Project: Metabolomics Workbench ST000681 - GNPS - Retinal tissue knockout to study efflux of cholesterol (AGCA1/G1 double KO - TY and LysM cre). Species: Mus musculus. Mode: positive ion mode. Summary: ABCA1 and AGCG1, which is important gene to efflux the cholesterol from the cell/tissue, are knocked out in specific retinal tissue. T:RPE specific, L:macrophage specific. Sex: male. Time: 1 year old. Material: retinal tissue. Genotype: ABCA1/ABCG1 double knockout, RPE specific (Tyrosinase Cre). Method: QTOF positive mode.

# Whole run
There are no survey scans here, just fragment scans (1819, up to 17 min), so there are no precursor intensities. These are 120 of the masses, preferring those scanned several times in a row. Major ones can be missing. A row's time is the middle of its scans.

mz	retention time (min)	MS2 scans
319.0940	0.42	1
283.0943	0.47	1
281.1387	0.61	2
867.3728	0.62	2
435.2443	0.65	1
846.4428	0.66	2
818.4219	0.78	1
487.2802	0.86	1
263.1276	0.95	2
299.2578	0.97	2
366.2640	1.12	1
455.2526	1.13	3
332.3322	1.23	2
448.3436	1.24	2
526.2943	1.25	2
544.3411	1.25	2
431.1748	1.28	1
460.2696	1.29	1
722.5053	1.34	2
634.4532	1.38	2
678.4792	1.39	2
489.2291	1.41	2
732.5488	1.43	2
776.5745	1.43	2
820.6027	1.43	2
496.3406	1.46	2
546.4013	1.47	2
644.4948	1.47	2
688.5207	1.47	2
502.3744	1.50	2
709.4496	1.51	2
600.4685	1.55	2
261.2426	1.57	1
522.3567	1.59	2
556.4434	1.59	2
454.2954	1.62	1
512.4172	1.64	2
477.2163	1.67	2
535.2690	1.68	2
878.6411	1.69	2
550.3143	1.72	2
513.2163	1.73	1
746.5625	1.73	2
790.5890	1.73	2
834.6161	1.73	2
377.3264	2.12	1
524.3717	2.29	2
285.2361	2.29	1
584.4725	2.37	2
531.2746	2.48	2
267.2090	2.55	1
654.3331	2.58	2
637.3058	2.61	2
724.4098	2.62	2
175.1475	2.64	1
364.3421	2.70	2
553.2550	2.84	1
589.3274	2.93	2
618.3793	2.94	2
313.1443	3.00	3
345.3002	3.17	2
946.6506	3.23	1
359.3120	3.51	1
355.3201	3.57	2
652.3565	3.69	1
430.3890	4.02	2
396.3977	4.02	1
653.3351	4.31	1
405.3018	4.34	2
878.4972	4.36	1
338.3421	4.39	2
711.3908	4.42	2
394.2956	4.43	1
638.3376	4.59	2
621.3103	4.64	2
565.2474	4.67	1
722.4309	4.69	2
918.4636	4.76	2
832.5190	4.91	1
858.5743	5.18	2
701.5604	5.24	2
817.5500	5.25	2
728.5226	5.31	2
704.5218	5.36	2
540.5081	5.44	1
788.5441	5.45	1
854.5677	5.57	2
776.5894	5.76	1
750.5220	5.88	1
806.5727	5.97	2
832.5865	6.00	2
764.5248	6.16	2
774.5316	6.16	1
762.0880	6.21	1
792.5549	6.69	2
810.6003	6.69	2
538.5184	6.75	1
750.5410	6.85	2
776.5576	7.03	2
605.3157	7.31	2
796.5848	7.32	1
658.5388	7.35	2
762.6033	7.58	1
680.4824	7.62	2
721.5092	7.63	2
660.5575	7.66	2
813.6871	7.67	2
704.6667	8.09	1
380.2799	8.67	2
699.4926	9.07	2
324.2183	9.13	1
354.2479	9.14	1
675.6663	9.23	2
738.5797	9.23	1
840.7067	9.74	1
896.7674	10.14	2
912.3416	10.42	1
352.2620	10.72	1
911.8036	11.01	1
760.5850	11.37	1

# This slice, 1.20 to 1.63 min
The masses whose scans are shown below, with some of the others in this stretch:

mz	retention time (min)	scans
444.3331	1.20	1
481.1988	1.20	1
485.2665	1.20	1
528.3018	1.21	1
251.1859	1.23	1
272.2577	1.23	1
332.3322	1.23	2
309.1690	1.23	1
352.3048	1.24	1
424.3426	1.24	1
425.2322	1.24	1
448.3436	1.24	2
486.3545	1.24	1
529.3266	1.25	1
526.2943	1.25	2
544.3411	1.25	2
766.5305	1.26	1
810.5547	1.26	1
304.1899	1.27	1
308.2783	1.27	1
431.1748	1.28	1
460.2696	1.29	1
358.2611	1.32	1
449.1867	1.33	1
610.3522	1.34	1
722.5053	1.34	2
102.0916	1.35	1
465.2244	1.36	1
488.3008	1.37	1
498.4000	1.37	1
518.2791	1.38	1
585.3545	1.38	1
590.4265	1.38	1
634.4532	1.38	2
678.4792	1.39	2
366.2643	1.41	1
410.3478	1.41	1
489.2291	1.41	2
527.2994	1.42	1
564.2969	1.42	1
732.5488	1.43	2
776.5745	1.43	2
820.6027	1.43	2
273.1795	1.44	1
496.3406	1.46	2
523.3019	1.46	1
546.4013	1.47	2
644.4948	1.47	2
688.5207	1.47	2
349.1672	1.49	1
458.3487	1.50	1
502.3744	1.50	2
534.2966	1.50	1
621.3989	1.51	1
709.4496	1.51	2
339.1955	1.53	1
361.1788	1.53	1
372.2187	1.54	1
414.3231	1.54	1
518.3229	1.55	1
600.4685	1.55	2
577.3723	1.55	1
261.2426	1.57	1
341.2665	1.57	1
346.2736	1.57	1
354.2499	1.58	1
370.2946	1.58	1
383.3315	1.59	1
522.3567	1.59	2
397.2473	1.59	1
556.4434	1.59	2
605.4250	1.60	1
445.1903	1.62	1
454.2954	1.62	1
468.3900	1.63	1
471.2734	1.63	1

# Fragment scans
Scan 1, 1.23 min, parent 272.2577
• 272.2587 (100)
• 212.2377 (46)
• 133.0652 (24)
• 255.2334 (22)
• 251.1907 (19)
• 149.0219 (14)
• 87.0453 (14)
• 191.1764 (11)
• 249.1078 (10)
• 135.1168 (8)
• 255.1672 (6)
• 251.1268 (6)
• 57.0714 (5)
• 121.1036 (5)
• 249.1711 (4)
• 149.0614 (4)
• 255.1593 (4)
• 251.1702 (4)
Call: C16H34NO2+; most likely C16H33NO2 as [M+H]+. No structure assigned.

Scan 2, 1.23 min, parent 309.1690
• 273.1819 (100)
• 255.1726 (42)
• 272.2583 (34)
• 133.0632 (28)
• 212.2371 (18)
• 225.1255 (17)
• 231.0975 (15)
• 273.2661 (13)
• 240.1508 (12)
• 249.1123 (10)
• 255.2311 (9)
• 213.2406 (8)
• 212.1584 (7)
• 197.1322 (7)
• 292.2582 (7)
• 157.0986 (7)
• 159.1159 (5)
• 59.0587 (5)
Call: Tentative composition C17H25O5+. A better scan would help confirm this. Much of the strong signal is not assigned to this ion.

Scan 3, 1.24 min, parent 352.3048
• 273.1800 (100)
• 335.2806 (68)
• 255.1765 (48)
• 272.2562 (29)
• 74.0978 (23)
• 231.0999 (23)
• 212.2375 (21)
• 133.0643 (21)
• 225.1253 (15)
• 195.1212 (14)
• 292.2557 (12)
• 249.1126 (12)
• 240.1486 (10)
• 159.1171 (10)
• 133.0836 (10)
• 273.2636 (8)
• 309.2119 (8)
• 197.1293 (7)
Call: Tentative composition C18H42NO5+. The call may need more than this one scan. Much of the strong signal is not assigned to this ion.

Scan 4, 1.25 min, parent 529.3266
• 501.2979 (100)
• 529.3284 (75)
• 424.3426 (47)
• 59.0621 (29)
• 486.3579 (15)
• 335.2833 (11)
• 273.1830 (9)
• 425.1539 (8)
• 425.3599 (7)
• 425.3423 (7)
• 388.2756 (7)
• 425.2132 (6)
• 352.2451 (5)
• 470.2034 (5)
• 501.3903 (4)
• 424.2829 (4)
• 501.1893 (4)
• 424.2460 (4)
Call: Neutral losses: C2H4 to 501.2979. Formula candidates: C30H45N2O6+ 0.11. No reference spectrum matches.

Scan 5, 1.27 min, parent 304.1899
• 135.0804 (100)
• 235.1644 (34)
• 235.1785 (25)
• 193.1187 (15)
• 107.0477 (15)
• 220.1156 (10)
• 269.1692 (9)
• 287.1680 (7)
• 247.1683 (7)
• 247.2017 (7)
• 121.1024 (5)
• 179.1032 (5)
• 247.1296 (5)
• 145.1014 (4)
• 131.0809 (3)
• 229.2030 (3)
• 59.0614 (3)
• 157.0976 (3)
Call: Composition C18H26NO3+; not identified further. Confidence 0.93.
Structure candidates for C18H22O3 [M+NH4]+, most likely first: 0.21 4-[2-[4-(2-hydroxypropoxy)phenyl]propan-2-yl]phenol, CC(O)COc1ccc(C(C)(C)c2ccc(O)cc2)cc1 | 0.79 not listed
Fragment ions: 121.1024 C9H13+ | 135.0804 C9H11O+ | 247.1683 C16H23O2+ loss of C2H3NO

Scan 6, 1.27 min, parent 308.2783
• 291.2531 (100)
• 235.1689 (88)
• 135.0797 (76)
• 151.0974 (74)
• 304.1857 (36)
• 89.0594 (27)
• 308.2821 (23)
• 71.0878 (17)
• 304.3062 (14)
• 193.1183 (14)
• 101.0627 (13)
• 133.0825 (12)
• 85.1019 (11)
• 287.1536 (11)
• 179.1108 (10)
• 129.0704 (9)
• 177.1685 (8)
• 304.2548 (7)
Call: Neutral losses: NH3 to 291.2531. By mass alone: 89.0594 C4H9O2+, 85.1019 C6H13+. Possible markers: 89.0594 (polyethylene glycol unit). Formula: undetermined. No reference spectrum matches.

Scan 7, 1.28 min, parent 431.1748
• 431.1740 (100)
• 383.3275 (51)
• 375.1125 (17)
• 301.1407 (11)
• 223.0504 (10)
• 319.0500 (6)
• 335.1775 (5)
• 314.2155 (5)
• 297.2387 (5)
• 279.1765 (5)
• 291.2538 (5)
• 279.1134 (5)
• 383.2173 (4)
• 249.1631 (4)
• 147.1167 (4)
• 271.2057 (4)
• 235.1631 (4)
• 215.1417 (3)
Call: Neutral losses: C4H8 to 375.1125. By mass alone: 147.1167 C11H15+. Formula: undetermined. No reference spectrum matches.

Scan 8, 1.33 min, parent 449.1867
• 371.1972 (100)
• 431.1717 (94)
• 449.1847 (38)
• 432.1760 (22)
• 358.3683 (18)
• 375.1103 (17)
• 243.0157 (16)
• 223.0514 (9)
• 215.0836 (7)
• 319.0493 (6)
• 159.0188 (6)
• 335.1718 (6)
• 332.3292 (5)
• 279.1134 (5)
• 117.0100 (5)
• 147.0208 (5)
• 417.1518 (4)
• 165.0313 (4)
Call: Tentative composition C27H30O4P+. Possibly formed in the source.

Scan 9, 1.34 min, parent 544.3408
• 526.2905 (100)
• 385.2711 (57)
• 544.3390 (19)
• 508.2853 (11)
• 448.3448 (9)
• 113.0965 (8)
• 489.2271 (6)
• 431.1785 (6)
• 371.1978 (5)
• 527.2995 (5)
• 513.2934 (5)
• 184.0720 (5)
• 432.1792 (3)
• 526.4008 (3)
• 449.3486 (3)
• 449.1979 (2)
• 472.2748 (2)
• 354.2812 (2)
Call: Tentative composition C28H51NO7P+. Much of the strong signal is not assigned to this ion.

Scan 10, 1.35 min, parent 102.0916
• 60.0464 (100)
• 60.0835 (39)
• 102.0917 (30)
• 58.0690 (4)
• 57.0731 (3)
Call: Tentative composition C5H12NO+. Much of the strong signal is not assigned to this ion.

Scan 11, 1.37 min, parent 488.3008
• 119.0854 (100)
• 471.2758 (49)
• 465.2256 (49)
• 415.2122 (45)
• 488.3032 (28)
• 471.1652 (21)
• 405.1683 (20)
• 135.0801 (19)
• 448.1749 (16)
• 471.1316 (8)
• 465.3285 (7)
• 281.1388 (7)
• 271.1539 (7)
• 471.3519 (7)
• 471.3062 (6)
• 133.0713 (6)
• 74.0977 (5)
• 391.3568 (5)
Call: Neutral losses: NH3 to 471.2758. By mass alone: 119.0854 C9H11+. Formula: undetermined. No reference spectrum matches.

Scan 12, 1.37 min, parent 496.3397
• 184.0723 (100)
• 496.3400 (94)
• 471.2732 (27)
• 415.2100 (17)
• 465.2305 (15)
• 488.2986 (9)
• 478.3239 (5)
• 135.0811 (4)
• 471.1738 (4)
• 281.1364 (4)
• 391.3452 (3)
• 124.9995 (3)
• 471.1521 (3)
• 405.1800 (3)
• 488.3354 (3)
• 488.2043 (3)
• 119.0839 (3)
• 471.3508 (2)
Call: Composition C24H51NO7P+; not identified further. Confidence 0.98.
Fragment ions: 184.0723 C5H15NO4P+ | 496.3400 C24H51NO7P+ precursor

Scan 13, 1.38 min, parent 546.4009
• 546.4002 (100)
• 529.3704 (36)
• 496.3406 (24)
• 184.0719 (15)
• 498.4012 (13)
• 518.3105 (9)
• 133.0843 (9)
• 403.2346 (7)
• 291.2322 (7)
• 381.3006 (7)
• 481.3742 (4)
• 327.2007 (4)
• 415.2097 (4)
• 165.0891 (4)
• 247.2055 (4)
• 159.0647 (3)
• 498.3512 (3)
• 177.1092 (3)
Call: Formula: undetermined. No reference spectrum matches.

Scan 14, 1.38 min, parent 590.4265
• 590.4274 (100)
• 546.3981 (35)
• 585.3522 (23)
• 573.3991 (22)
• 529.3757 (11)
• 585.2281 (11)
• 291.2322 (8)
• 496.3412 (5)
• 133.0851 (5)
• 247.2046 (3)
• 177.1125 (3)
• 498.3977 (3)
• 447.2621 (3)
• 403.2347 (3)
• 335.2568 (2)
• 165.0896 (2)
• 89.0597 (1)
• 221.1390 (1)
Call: Composition C31H60NO9+; not identified further. Confidence 0.90. Class: Phenol ethers.
Fragment ions: 247.2046 C17H27O+ | 291.2322 C19H31O2+ | 403.2347 C20H35O8+ | 447.2621 C22H39O9+ | 529.3757 C29H53O8+ loss of C2H7NO | 546.3981 C29H56NO8+ loss of C2H4O | 573.3991 C31H57O9+ loss of NH3 | 590.4274 C31H60NO9+ precursor

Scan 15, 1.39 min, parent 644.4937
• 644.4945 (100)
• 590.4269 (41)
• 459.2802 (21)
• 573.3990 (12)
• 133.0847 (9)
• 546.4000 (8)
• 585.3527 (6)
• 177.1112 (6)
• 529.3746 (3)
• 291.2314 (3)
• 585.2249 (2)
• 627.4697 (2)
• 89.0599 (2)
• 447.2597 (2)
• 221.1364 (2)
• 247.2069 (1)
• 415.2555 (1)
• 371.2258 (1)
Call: Tentative composition C32H70NO11+.

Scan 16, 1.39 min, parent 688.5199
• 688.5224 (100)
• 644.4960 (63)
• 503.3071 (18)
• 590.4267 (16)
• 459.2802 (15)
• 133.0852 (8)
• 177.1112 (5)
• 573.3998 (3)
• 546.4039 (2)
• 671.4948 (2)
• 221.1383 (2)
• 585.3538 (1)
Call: Tentative composition C34H74NO12+. A better scan would help confirm this.

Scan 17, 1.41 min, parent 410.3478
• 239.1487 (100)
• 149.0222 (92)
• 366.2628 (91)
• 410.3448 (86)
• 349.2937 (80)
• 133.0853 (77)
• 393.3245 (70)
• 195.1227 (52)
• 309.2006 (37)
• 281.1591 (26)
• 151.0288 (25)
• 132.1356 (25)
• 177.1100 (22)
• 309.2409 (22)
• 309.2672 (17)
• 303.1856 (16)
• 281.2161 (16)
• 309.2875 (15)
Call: C21H48NO6+; most likely C21H44O6 as [M+NH4]+. No structure assigned.

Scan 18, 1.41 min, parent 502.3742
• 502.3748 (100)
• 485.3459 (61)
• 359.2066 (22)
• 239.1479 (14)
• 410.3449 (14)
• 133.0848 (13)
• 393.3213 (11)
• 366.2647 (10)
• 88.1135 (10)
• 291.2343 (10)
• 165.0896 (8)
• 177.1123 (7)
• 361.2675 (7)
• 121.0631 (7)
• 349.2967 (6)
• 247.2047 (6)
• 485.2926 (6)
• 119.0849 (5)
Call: C27H52NO7+; most likely C27H48O7 as [M+NH4]+. No structure assigned. A better scan would help confirm this. Confidence 0.74.
Structure candidates for C27H48O7 [M+NH4]+, most likely first: 0.09 CCCCCCC(C)(C)c1ccc(OCCOCCOCCOCCOCCOCCO)cc1 | 0.09 CCCCCCCCCc1ccc(OCCOCCOCCOCCOCCOCCO)cc1 | 0.82 not listed
Fragment ions: 119.0849 C9H11+ | 165.0896 C10H13O2+ | 239.1479 C10H23O6+ | 247.2047 C17H27O+ | 349.2967 C19H41O5+ | 359.2066 C18H31O7+ | 393.3213 C21H45O6+ | 485.3459 C27H49O7+ loss of NH3 | 502.3748 C27H52NO7+ precursor

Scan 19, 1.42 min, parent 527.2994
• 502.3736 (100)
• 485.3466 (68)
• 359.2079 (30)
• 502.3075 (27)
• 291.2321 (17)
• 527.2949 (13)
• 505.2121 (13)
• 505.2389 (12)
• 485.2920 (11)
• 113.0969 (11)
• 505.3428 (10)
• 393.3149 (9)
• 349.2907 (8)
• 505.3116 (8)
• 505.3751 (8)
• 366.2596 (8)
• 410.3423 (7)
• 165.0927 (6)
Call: Tentative composition C27H45NO7P+. The selected precursor is its M+1 isotope peak.

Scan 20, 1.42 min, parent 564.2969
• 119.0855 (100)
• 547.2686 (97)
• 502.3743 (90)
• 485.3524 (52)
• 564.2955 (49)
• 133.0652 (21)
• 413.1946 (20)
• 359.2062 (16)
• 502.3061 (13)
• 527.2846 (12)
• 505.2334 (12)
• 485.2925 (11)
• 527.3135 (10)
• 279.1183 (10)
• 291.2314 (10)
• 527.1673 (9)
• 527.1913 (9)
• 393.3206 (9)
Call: Tentative composition C34H38N5O3+. Confidence 0.59.
Fragment ions: 119.0855 C9H11+ | 133.0652 C9H9O+ | 279.1183 C22H15+ | 359.2062 C19H27N4O3+ | 413.1946 C25H25N4O2+ | 547.2686 C34H35N4O3+ loss of NH3 | 564.2955 C34H38N5O3+ precursor

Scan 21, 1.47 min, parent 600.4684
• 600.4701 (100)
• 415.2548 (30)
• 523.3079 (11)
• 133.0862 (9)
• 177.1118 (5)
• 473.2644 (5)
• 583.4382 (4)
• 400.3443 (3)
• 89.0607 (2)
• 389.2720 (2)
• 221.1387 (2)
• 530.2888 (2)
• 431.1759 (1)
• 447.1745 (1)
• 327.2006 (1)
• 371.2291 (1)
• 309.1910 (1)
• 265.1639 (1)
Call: Likely Polidocanol, CCCCCCCCCCCCOCCOCCOCCOCCOCCOCCOCCOCCOCCO or a close isomer (C30H62O10, [M+NH4]+). Confidence 0.82. Class: Organooxygen compounds.
Fragment ions: 89.0607 C4H9O2+ | 133.0862 C6H13O3+ | 177.1118 C8H17O4+ | 221.1387 C10H21O5+ | 327.2006 C14H31O8+ | 371.2291 C16H35O9+ | 415.2548 C18H39O10+ | 583.4382 C30H63O10+ loss of NH3 | 600.4701 C30H66NO10+ precursor

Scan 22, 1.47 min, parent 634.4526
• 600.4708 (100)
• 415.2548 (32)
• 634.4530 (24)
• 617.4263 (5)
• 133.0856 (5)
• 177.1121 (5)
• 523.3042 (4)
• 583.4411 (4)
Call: Tentative composition C33H64NO10+. A better scan would help confirm this. Much of the strong signal is not assigned to this ion.

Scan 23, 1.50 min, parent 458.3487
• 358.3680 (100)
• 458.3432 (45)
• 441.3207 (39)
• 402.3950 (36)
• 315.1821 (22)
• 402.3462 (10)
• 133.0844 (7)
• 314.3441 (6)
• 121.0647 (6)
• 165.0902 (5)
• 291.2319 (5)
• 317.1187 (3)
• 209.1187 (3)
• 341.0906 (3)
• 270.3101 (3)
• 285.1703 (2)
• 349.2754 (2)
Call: Tentative composition C25H48NO6+. A better scan would help confirm this. Confidence 0.87.
Fragment ions: 121.0647 C8H9O+ | 165.0902 C10H13O2+ | 314.3441 C20H44NO+ | 315.1821 C16H27O6+ | 358.3680 C22H48NO2+ loss of C3O4 | 441.3207 C25H45O6+ loss of NH3 | 458.3432 C25H48NO6+ precursor

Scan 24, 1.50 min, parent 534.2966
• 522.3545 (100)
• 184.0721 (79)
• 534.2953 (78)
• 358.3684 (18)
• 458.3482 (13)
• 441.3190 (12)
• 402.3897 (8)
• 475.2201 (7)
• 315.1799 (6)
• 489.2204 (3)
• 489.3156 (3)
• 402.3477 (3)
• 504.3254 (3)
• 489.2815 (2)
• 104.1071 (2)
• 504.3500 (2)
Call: Tentative composition C24H50KNO7P+.

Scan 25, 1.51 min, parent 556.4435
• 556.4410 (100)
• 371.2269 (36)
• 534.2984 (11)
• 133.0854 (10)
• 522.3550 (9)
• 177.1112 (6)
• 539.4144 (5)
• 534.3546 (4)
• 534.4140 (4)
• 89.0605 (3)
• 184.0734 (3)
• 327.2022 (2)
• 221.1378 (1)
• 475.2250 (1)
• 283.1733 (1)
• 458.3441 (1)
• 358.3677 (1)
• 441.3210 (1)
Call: [M+NH4]+ of C28H58O9; a weak lead is Octaethylene glycol monododecyl ether, CCCCCCCCCCCCOCCOCCOCCOCCOCCOCCOCCOCCO or something close to it. Confidence 0.68.
Fragment ions: 89.0605 C4H9O2+ | 133.0854 C6H13O3+ | 177.1112 C8H17O4+ | 221.1378 C10H21O5+ | 327.2022 C14H31O8+ | 371.2269 C16H35O9+ | 539.4144 C28H59O9+ loss of NH3 | 556.4410 C28H62NO9+ precursor

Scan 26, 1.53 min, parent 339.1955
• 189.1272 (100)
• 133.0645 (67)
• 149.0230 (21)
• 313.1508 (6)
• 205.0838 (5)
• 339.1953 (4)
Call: C22H27O3+; most likely C22H26O3 as [M+H]+. No structure assigned. Confidence 0.82.
Fragment ions: 133.0645 C9H9O+ | 149.0230 C8H5O3+ | 189.1272 C13H17O+ | 339.1953 C22H27O3+ precursor

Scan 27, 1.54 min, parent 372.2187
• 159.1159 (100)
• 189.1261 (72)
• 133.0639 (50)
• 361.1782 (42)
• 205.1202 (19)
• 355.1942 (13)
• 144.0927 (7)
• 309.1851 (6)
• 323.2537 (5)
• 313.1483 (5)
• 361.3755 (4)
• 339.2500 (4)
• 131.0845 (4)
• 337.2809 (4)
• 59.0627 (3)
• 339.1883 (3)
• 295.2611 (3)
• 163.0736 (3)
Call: C22H30NO4+; most likely C22H26O4 as [M+NH4]+. No structure assigned. Confidence 0.78.
Fragment ions: 133.0639 C9H9O+ | 159.1159 C12H15+ | 189.1261 C13H17O+ | 309.1851 C21H25O2+ loss of CH5NO2

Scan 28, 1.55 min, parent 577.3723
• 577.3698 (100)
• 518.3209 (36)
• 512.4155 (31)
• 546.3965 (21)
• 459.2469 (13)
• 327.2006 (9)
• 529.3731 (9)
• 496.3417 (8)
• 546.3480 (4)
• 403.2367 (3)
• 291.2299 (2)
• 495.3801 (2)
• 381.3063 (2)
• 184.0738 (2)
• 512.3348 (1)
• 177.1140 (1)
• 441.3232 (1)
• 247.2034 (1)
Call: Elutes with scan 25, and together they fit one molecule, C28H58O9, as [M+NH4]+ there and [M+K]+ here. That would make the ion C28H58KO9+.

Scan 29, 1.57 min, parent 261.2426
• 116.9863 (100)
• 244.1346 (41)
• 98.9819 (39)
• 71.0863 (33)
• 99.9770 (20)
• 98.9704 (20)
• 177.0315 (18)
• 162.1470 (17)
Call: Tentative composition C15H33O3+.

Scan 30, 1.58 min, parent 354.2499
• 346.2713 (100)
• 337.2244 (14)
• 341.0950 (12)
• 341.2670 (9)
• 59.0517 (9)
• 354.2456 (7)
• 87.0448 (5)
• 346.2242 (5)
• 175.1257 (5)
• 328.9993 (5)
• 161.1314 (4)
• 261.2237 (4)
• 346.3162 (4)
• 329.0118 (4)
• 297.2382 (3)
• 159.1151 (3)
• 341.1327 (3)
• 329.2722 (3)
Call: Neutral losses: NH3 to 337.2244. By mass alone: 87.0448 C4H7O2+. Formula: undetermined. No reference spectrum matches.

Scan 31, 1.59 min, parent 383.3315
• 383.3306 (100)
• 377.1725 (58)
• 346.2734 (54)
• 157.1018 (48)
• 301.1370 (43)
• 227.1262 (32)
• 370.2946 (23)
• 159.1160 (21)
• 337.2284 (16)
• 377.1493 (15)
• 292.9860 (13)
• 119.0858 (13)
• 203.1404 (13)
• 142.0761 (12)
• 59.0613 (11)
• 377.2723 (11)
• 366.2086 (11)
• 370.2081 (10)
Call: Tentative composition C27H43O+. The call may need more than this one scan. Much of the strong signal is not assigned to this ion.

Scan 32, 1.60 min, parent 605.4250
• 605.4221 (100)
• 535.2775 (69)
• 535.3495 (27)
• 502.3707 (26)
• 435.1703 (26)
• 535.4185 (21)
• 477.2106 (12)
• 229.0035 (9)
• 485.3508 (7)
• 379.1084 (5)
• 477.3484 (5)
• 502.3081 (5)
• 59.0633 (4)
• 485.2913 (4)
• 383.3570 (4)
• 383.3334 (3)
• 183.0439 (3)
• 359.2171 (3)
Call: Elutes with scan 21, and the two masses fit one molecule, C30H62O10, as [M+NH4]+ there and [M+Na]+ here. The ion is then C30H62NaO10+.

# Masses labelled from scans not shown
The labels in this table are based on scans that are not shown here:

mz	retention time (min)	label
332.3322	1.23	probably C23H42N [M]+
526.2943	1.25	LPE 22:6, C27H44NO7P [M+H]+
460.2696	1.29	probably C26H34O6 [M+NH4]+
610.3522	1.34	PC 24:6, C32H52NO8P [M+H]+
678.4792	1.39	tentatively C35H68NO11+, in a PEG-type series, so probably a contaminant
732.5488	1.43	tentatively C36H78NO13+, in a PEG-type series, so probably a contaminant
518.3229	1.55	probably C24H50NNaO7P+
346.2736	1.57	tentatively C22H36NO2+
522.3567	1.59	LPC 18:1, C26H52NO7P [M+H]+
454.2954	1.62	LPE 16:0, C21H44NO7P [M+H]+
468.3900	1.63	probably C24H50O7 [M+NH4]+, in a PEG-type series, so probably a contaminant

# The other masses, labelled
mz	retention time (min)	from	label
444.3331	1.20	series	probably an ethoxylated polymer, in a series 44.026 Da apart in neutral mass
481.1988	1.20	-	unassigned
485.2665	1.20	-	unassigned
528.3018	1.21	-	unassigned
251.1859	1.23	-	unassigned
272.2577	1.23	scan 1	probably C16H33NO2 [M+H]+
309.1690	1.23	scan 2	tentatively C17H25O5+ (the spectrum may be mixed)
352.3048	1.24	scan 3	tentatively C18H42NO5+ (the spectrum may be mixed)
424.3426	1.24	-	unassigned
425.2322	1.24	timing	probably [M+H-H2O]+ of the molecule that gives 460.2696 (C26H34O6)
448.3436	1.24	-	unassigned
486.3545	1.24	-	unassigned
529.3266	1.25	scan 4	unassigned
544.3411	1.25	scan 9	tentatively C28H51NO7P+ (the spectrum may be mixed)
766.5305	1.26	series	probably an ethoxylated polymer, in a series 44.026 Da apart in neutral mass
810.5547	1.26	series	probably an ethoxylated polymer, in a series 44.026 Da apart in neutral mass
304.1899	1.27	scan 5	C18H26NO3+
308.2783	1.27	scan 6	unassigned
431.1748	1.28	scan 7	unassigned
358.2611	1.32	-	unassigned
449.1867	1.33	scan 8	tentatively C27H30O4P+
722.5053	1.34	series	probably an ethoxylated polymer, in a series 44.026 Da apart in neutral mass
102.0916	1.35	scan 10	tentatively C5H12NO+ (the spectrum may be mixed)
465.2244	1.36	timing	probably [M+Na]+ of the molecule that gives 460.2696 (C26H34O6)
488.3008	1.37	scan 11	unassigned
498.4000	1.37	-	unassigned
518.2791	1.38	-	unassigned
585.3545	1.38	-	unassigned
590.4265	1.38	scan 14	C31H60NO9+, in a PEG-type series, so probably a contaminant
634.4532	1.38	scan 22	tentatively C33H64NO10+ (the spectrum may be mixed), in a PEG-type series, so probably a contaminant
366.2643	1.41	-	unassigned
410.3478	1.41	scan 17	probably C21H44O6 [M+NH4]+
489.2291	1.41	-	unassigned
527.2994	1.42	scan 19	perhaps an isotope peak of C27H45NO7P+
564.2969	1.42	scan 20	tentatively C34H38N5O3+
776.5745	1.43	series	probably an ethoxylated polymer, in a series 44.026 Da apart in neutral mass
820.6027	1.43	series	probably an ethoxylated polymer, in a series 44.026 Da apart in neutral mass
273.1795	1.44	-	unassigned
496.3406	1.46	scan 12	C24H51NO7P+
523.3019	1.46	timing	probably [M+K]+ of the molecule that gives 502.3744 (C27H48O7), in a PEG-type series, so probably a contaminant
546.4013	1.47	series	probably an ethoxylated polymer, in a series 44.026 Da apart in neutral mass
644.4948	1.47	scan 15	tentatively C32H70NO11+, in a PEG-type series, so probably a contaminant
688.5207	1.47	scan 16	tentatively C34H74NO12+, in a PEG-type series, so probably a contaminant
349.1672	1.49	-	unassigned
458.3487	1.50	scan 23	tentatively C25H48NO6+, in a PEG-type series, so probably a contaminant
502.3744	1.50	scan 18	probably C27H48O7 [M+NH4]+, in a PEG-type series, so probably a contaminant
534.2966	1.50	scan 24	tentatively C24H50KNO7P+
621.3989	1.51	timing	probably [M+K]+ of the molecule that gives 600.4685 (likely Polidocanol or an isomer), usually a lab contaminant
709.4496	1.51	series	probably an ethoxylated polymer, in a series 44.026 Da apart in neutral mass
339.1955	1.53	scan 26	probably C22H26O3 [M+H]+
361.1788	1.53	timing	probably [M+Na]+ of the molecule that gives 339.1955 (C22H26O3)
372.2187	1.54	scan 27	probably C22H26O4 [M+NH4]+
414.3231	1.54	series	probably an ethoxylated polymer, in a series 44.026 Da apart in neutral mass
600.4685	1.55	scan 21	likely Polidocanol or an isomer, C30H62O10 [M+NH4]+, usually a lab contaminant
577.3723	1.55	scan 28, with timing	probably [M+K]+ of the molecule that gives 556.4434 (tentatively Octaethylene glycol monododecyl ether or an isomer), usually a lab contaminant
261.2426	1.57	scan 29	tentatively C15H33O3+
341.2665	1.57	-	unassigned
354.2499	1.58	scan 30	unassigned
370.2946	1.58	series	probably an ethoxylated polymer, in a series 44.026 Da apart in neutral mass
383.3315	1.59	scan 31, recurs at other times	tentatively C27H43O+ (the spectrum may be mixed) (perhaps background, or a peak's tail)
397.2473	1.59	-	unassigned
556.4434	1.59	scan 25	tentatively Octaethylene glycol monododecyl ether or an isomer, C28H58O9 [M+NH4]+, usually a lab contaminant
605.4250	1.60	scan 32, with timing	probably [M+Na]+ of the molecule that gives 600.4685 (likely Polidocanol or an isomer), usually a lab contaminant
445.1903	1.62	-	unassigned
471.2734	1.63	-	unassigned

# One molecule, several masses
- At 1.29 min, 3 masses probably come from one molecule, C26H34O6: 460.2696 [M+NH4]+, 465.2244 [M+Na]+ and 425.2322 [M+H-H2O]+.
- At 1.50 min, 2 masses probably come from one molecule, C27H48O7, in a PEG-type series, so probably a contaminant: 502.3744 [M+NH4]+ and 523.3019 [M+K]+.
- At 1.53 min, 2 masses probably come from one molecule, C22H26O3: 339.1955 [M+H]+ and 361.1788 [M+Na]+.
- At 1.55 min, 3 masses probably come from one molecule, likely Polidocanol or an isomer (C30H62O10), usually a lab contaminant: 600.4685 [M+NH4]+, 605.4250 [M+Na]+ and 621.3989 [M+K]+.
- At 1.59 min, 2 masses probably come from one molecule, tentatively Octaethylene glycol monododecyl ether or an isomer (C28H58O9), usually a lab contaminant: 556.4434 [M+NH4]+ and 577.3723 [M+K]+.